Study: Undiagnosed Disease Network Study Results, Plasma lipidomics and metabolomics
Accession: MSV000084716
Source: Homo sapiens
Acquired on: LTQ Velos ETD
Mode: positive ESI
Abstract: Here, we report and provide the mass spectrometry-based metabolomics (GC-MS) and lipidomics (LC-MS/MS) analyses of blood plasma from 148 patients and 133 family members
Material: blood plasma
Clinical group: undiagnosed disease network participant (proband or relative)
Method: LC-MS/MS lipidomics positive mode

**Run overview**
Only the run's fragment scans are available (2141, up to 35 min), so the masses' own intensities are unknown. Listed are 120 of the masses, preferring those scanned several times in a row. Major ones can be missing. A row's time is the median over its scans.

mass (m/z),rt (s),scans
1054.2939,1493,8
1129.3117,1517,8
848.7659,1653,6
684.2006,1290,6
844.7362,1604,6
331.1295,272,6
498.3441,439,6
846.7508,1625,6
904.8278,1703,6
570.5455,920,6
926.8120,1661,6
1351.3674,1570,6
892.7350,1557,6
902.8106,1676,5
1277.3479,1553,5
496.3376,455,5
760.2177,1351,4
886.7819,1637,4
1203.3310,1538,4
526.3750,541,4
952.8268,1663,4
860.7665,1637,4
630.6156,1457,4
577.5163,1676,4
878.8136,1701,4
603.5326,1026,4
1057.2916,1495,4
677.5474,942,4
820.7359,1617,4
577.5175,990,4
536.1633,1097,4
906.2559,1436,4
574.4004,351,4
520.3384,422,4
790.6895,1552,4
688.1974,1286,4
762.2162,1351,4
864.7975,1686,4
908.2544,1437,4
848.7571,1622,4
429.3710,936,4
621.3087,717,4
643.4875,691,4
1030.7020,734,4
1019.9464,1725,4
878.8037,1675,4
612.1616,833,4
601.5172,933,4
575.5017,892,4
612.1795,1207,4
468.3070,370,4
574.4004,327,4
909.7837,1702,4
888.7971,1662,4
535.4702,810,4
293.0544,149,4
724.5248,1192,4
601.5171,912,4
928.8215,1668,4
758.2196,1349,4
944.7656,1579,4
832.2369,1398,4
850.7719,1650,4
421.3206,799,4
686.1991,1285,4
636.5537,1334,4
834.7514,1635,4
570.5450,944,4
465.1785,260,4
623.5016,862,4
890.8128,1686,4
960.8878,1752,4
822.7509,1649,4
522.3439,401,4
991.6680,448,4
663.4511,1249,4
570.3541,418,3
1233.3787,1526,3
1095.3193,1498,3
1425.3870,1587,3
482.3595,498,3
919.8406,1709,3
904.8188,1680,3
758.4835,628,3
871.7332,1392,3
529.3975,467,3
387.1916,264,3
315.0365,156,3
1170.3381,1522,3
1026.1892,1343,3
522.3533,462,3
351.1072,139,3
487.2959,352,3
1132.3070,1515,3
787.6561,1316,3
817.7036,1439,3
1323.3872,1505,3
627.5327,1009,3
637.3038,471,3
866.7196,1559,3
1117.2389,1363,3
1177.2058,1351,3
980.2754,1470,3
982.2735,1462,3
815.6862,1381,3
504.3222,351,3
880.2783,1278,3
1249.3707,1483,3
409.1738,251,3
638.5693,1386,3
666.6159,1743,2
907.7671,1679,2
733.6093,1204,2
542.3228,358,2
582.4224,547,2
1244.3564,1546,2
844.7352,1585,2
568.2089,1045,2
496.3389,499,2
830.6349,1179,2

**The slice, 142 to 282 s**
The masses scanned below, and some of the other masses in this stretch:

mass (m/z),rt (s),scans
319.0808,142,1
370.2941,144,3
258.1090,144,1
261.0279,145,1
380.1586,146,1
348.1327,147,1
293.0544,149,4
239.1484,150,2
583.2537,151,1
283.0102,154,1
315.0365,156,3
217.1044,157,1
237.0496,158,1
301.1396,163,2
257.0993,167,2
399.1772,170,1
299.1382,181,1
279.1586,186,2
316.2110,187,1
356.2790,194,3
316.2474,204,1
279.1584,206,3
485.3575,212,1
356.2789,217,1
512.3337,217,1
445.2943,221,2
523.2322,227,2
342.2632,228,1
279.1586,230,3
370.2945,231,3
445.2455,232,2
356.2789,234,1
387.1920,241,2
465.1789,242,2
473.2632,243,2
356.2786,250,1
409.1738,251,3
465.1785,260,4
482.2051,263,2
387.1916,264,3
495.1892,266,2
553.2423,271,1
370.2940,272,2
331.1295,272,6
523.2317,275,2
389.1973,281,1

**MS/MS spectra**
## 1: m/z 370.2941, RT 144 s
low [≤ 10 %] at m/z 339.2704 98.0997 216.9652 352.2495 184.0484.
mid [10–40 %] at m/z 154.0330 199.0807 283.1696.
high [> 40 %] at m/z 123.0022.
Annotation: Best ion formula, uncertain: C21H40NO4+. This scan alone may not settle the call. Some main peaks are unassigned, so the spectrum may be mixed.

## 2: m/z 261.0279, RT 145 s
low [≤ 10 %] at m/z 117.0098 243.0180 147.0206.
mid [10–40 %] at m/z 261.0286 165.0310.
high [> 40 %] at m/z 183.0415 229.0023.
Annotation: Likely metal adduct ion.

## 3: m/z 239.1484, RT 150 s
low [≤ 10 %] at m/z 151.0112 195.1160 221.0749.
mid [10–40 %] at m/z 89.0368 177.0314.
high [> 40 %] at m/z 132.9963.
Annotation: The ion is C10H23O6+. This scan alone may not settle the call. Some main peaks are unassigned, so the spectrum may be mixed.

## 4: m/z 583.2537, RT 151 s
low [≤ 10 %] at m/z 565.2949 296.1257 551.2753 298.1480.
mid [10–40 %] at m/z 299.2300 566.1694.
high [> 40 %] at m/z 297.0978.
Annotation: Best ion formula, uncertain: C33H35N4O6+.
Fragment ions: 297.0978 C15H13N4O3+

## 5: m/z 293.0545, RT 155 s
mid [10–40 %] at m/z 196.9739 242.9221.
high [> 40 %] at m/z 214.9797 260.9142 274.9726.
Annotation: Likely inorganic or metal-containing ion.

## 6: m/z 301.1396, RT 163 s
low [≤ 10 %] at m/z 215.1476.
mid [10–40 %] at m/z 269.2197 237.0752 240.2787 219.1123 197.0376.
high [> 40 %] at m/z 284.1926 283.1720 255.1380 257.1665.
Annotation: Best ion formula, uncertain: C16H22NaO4+. This scan alone may not settle the call. Some main peaks are unassigned, so the spectrum may be mixed.

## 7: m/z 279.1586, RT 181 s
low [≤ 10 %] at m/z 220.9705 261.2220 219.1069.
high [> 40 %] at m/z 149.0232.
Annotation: Ion C16H23O4+, likely [M+H]+ of C16H22O4; structure open. Likely class: Benzene and substituted derivatives.
Fragment ions: 149.0232 C8H5O3+

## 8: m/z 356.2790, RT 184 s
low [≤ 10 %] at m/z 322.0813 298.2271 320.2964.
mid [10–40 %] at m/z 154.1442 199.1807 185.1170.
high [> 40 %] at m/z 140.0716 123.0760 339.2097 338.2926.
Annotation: Best ion formula, uncertain: C20H38NO4+. This scan alone may not settle the call. Some main peaks are unassigned, so the spectrum may be mixed.

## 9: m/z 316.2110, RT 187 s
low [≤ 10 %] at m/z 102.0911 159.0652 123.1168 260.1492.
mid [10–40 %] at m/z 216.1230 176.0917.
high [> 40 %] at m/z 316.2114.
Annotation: [M+H]+ of C16H29NO5; best candidate, uncertain: COC(=O)CCC(=O)OCCN1C(C)(C)CC(O)CC1(C)C.
Structure candidates for C16H29NO5 [M+H]+, most likely first: COC(=O)CCC(=O)OCCN1C(C)(C)CC(O)CC1(C)C 0.64; C=C(CC(=O)OC)OOCCN1C(C)(C)CC(O)CC1(C)C 0.06; COC(=O)CCC(=O)OCCN1C(C)(C)CCC(O)C1(C)C 0.03; something else 0.27
Fragment ions: 316.2114 precursor; 260.1492 C12H22NO5+ (loss of C4H8); 216.1230 C10H18NO4+; 176.0917 C7H14NO4+; 159.0652 C7H11O4+; 123.1168 C9H15+; 102.0911 C5H12NO+

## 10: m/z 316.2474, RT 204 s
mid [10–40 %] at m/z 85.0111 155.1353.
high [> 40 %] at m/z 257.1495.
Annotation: Best ion formula, uncertain: C17H34NO4+. Some main peaks are unassigned, so the spectrum may be mixed.

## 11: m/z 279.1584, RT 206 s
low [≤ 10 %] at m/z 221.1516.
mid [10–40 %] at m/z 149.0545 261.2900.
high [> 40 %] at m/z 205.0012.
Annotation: The ion is C16H23O4+. This scan alone may not settle the call. Some main peaks are unassigned, so the spectrum may be mixed.

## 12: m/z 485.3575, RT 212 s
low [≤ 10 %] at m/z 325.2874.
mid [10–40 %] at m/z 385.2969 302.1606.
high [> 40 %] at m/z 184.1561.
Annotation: Best ion formula, uncertain: C26H49N2O6+. This scan alone may not settle the call.
Structure candidates for C26H48N2O6 [M+H]+, most likely first: CC1(C)CC(OC(=O)CCC(=O)OC2CC(C)(C)N(CCO)C(C)(C)C2)CC(C)(C)N1CCO 0.27; CCON1C(C)(C)CC(OC(=O)CCC(=O)OC2CC(C)(C)N(OCC)C(C)(C)C2)CC1(C)C 0.03; something else 0.70
Fragment ions: 385.2969 C25H39NO2+•; 325.2874 C24H37+; 302.1606 C14H24NO6+

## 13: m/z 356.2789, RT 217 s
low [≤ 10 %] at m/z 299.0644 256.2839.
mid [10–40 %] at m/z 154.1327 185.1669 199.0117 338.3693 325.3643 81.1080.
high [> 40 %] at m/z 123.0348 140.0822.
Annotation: Best ion formula, uncertain: C20H38NO4+. This scan alone may not settle the call. Some main peaks are unassigned, so the spectrum may be mixed.

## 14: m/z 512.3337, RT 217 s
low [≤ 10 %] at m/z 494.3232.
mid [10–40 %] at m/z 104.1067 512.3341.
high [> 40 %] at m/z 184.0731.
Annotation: Tentatively the lipid LPC 16:0;O (C24H50NO8P, [M+H]+).
Fragment ions: 512.3341 precursor; 494.3232 C24H49NO7P+ (loss of H2O); 184.0731 C5H15NO4P+; 104.1067 C5H14NO+

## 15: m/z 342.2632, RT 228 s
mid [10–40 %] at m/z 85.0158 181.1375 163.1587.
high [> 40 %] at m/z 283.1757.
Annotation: Best ion formula, uncertain: C19H36NO4+. This scan alone may not settle the call.

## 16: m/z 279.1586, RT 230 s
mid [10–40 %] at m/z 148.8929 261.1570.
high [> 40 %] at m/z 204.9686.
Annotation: The ion is C16H23O4+. This scan alone may not settle the call. Some main peaks are unassigned, so the spectrum may be mixed.

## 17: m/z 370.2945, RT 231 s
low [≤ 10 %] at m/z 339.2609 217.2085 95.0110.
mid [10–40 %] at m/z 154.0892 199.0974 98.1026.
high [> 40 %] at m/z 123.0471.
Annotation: Best ion formula, uncertain: C21H40NO4+. This scan alone may not settle the call. Some main peaks are unassigned, so the spectrum may be mixed.

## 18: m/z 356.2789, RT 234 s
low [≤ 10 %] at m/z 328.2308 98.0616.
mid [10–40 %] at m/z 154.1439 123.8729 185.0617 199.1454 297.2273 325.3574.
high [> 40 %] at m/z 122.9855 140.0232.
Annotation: Best ion formula, uncertain: C20H38NO4+. This scan alone may not settle the call. Some main peaks are unassigned, so the spectrum may be mixed.

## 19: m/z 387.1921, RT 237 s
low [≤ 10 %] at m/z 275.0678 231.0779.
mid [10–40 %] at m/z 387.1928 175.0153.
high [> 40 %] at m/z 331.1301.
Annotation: Mass differences fit C4H8 to 331.1301. Ranked ion formulas (unconfirmed): C19H32O6P+, score 0.21.

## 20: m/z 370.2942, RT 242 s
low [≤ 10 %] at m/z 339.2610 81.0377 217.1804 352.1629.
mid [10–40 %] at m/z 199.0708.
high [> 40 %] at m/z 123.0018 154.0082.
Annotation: Best ion formula, uncertain: C21H40NO4+. Some main peaks are unassigned, so the spectrum may be mixed.

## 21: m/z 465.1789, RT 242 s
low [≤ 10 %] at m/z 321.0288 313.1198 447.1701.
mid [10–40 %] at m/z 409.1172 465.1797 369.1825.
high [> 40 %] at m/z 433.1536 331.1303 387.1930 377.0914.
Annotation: Mass differences fit CH4O to 433.1536, C4H8 to 409.1172. Ranked ion formulas (unconfirmed): C20H35O8P2+, score 0.51. If right, neutral C20H34O8P2, [M+H]+. If C20H35O8P2+: peaks explained: 447.1701 C20H33O7P2+, 433.1536 C19H31O7P2+, 409.1172 C16H27O8P2+, 377.0914 C15H23O7P2+, 369.1825 C19H30O5P+, 321.0288 C11H15O7P2+, 313.1198 C15H22O5P+.

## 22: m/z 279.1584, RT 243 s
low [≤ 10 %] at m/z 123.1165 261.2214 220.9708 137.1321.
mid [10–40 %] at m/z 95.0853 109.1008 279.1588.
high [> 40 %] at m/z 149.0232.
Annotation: Ion C16H23O4+, likely [M+H]+ of C16H22O4; structure open. Likely class: Benzene and substituted derivatives.
Fragment ions: 279.1588 precursor; 149.0232 C8H5O3+; 137.1321 C10H17+; 123.1165 C9H15+; 109.1008 C8H13+; 95.0853 C7H11+

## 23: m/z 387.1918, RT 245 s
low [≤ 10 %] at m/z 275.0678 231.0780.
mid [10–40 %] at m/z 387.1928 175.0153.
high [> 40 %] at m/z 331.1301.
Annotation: Mass differences fit C4H8 to 331.1301. Ranked ion formulas (unconfirmed): C19H32O6P+, score 0.50.

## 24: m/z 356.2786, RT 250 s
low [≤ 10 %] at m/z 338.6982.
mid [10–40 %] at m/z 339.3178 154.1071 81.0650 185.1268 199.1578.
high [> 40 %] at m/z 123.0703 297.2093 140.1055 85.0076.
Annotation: The ion is C20H38NO4+. This scan alone may not settle the call. Some main peaks are unassigned, so the spectrum may be mixed.

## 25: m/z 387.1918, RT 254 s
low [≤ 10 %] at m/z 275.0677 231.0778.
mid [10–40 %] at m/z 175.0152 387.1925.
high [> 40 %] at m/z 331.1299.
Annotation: Mass differences fit C4H8 to 331.1299. Ranked ion formulas (unconfirmed): C19H32O6P+, score 0.54. If right, neutral C19H31O6P, [M+H]+. If C19H32O6P+: assigned product ions: 331.1299 C15H24O6P+, 275.0677 C11H16O6P+, 231.0778 C10H16O4P+, 175.0152 C6H8O4P+. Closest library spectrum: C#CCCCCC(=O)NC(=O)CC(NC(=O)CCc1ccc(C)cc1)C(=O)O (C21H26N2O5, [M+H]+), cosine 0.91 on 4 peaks; too weak to name it.

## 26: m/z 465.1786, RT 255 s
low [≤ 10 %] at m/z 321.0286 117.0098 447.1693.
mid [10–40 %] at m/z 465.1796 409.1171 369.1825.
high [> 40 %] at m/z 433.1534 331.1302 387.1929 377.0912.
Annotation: Mass differences fit CH4O to 433.1534, C4H8 to 409.1171. Ranked ion formulas (unconfirmed): C20H35O8P2+, score 0.57. If right, neutral C20H34O8P2, [M+H]+. If C20H35O8P2+: assigned ions: 447.1693 C20H33O7P2+, 433.1534 C19H31O7P2+, 409.1171 C16H27O8P2+, 377.0912 C15H23O7P2+, 369.1825 C19H30O5P+, 321.0286 C11H15O7P2+.

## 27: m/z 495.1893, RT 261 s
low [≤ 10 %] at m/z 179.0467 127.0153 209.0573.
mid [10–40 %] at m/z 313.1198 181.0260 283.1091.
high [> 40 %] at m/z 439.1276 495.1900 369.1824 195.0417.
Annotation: Mass differences fit C4H8 to 439.1276. Ranked ion formulas (unconfirmed): C21H37O9P2+, score 0.61. If right, neutral C21H36O9P2, [M+H]+. If C21H37O9P2+: fragments: 439.1276 C17H29O9P2+, 369.1824 C19H30O5P+, 313.1198 C15H22O5P+, 283.1091 C14H20O4P+, 209.0573 C7H14O5P+, 195.0417 C6H12O5P+, 181.0260 C5H10O5P+, 179.0467 C6H12O4P+, 127.0153 C2H8O4P+.

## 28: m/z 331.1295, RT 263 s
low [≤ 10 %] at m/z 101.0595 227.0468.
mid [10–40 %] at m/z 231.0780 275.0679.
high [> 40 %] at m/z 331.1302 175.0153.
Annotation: Best ion formula, uncertain: C15H24O6P+.
Structure candidates for C15H23O6P [M+H]+, most likely first: CCCCOP(=O)(OCC1(CO)COC1)Oc1ccccc1 (in silico) 0.15; something else 0.85
Fragment ions: 331.1302 precursor; 275.0679 C11H16O6P+ (loss of C4H8); 231.0780 C10H16O4P+; 227.0468 C10H12O4P+; 175.0153 C6H8O4P+; 101.0595 C5H9O2+

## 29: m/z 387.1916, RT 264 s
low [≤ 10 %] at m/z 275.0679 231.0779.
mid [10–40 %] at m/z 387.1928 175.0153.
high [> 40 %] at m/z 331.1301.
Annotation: Mass differences fit C4H8 to 331.1301. Ranked ion formulas (unconfirmed): C19H32O6P+, score 0.55; C24H28NaO3+, score 0.09. If right, neutral C19H31O6P, [M+H]+. If C19H32O6P+: peaks explained: 331.1301 C15H24O6P+, 275.0679 C11H16O6P+, 231.0779 C10H16O4P+, 175.0153 C6H8O4P+.

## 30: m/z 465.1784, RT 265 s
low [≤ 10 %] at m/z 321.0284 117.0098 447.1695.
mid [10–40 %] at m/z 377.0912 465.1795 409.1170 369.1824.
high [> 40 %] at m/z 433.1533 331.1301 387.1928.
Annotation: Mass differences fit CH4O to 433.1533, C4H8 to 409.1170. Ranked ion formulas (unconfirmed): C20H35O8P2+, score 0.60. If right, neutral C20H34O8P2, [M+H]+. If C20H35O8P2+: assigned product ions: 447.1695 C20H33O7P2+, 433.1533 C19H31O7P2+, 409.1170 C16H27O8P2+, 377.0912 C15H23O7P2+, 369.1824 C19H30O5P+, 321.0284 C11H15O7P2+.

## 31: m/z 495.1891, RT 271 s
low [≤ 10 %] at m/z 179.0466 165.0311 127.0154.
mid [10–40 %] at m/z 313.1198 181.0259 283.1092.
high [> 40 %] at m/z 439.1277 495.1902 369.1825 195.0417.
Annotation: Mass differences fit C4H8 to 439.1277. Ranked ion formulas (unconfirmed): C21H37O9P2+, score 0.61. If right, neutral C21H36O9P2, [M+H]+. If C21H37O9P2+: assigned ions: 439.1277 C17H29O9P2+, 369.1825 C19H30O5P+, 313.1198 C15H22O5P+, 283.1092 C14H20O4P+, 195.0417 C6H12O5P+, 181.0259 C5H10O5P+, 179.0466 C6H12O4P+, 165.0311 C5H10O4P+, 127.0154 C2H8O4P+.

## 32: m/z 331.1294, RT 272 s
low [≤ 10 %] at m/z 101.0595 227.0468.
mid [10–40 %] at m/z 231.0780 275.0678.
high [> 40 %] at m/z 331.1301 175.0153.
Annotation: Best ion formula, uncertain: C15H24O6P+.
Structure candidates for C15H23O6P [M+H]+, most likely first: CCCCOP(=O)(OCC1(CO)COC1)Oc1ccccc1 (in silico) 0.15; something else 0.85
Fragment ions: 331.1301 precursor; 275.0678 C11H16O6P+ (loss of C4H8); 231.0780 C10H16O4P+; 227.0468 C10H12O4P+; 175.0153 C6H8O4P+; 101.0595 C5H9O2+

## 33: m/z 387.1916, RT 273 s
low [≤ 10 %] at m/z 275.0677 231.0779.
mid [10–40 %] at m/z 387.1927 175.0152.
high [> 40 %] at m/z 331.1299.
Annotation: Mass differences fit C4H8 to 331.1299. Ranked ion formulas (unconfirmed): C19H32O6P+, score 0.55; C24H28NaO3+, score 0.08. If right, neutral C19H31O6P, [M+H]+. If C19H32O6P+: fragments: 331.1299 C15H24O6P+, 275.0677 C11H16O6P+, 231.0779 C10H16O4P+, 175.0152 C6H8O4P+. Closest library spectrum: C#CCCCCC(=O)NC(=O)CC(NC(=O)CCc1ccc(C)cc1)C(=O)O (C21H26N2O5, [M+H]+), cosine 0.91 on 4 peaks; too weak to name it.

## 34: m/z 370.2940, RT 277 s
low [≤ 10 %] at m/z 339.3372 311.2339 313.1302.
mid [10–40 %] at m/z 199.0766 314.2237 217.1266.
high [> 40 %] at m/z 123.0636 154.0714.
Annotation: Best ion formula, uncertain: C21H40NO4+. This scan alone may not settle the call. Some main peaks are unassigned, so the spectrum may be mixed.

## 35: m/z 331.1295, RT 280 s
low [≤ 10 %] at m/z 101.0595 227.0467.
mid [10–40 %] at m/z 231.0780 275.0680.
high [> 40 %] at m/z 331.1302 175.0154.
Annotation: Best ion formula, uncertain: C15H24O6P+.
Structure candidates for C15H23O6P [M+H]+, most likely first: CCCCOP(=O)(OCC1(CO)COC1)Oc1ccccc1 (in silico) 0.15; something else 0.85
Fragment ions: 331.1302 precursor; 275.0680 C11H16O6P+ (loss of C4H8); 231.0780 C10H16O4P+; 227.0467 C10H12O4P+; 175.0154 C6H8O4P+; 101.0595 C5H9O2+

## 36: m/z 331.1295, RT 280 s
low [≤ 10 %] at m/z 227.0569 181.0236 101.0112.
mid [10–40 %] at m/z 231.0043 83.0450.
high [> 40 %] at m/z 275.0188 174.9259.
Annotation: Best ion formula, uncertain: C18H15N6O+. May be an in-source fragment. Some main peaks are unassigned, so the spectrum may be mixed.

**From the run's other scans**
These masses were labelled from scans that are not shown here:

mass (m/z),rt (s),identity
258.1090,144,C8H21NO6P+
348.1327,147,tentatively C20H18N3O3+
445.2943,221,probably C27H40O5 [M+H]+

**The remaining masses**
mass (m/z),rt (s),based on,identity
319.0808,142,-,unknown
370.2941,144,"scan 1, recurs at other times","tentatively C21H40NO4+ (the spectrum may be mixed) (perhaps background, or a peak's tail)"
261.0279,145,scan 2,probably a metal adduct ion
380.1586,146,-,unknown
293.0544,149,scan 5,probably an inorganic or metal-containing ion
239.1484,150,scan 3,probably C10H23O6+ (the spectrum may be mixed)
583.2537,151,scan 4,tentatively C33H35N4O6+
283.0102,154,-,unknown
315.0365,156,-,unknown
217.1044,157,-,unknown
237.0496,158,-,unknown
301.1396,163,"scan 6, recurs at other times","tentatively C16H22NaO4+ (the spectrum may be mixed) (perhaps background, or a peak's tail)"
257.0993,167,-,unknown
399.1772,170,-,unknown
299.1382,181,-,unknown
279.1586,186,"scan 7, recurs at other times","probably C16H22O4 [M+H]+ (perhaps background, or a peak's tail)"
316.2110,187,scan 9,"tentatively COC(=O)CCC(=O)OCCN1C(C)(C)CC(O)CC1(C)C, C16H29NO5 [M+H]+, usually a lab contaminant"
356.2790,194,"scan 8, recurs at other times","tentatively C20H38NO4+ (the spectrum may be mixed) (perhaps background, or a peak's tail)"
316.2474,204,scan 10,tentatively C17H34NO4+ (the spectrum may be mixed)
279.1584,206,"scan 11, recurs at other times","probably C16H23O4+ (the spectrum may be mixed) (perhaps background, or a peak's tail)"
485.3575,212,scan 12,tentatively C26H49N2O6+
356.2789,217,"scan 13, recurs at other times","tentatively C20H38NO4+ (the spectrum may be mixed) (perhaps background, or a peak's tail)"
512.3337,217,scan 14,"tentatively LPC 16:0;O, C24H50NO8P [M+H]+"
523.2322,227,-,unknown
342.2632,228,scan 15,tentatively C19H36NO4+
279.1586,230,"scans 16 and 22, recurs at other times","probably C16H22O4 [M+H]+ (perhaps background, or a peak's tail)"
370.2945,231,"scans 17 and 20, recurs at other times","tentatively C21H40NO4+ (the spectrum may be mixed) (perhaps background, or a peak's tail)"
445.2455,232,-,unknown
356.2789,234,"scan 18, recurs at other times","tentatively C20H38NO4+ (the spectrum may be mixed) (perhaps background, or a peak's tail)"
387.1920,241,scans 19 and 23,unknown
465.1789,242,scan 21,unknown
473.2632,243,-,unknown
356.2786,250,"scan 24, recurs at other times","probably C20H38NO4+ (the spectrum may be mixed) (perhaps background, or a peak's tail)"
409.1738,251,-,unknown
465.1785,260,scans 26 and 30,unknown
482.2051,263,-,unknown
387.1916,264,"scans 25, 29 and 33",unknown
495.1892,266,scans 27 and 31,unknown
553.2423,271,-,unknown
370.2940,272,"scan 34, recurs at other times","tentatively C21H40NO4+ (the spectrum may be mixed) (perhaps background, or a peak's tail)"
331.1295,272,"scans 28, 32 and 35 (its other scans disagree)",tentatively C15H24O6P+
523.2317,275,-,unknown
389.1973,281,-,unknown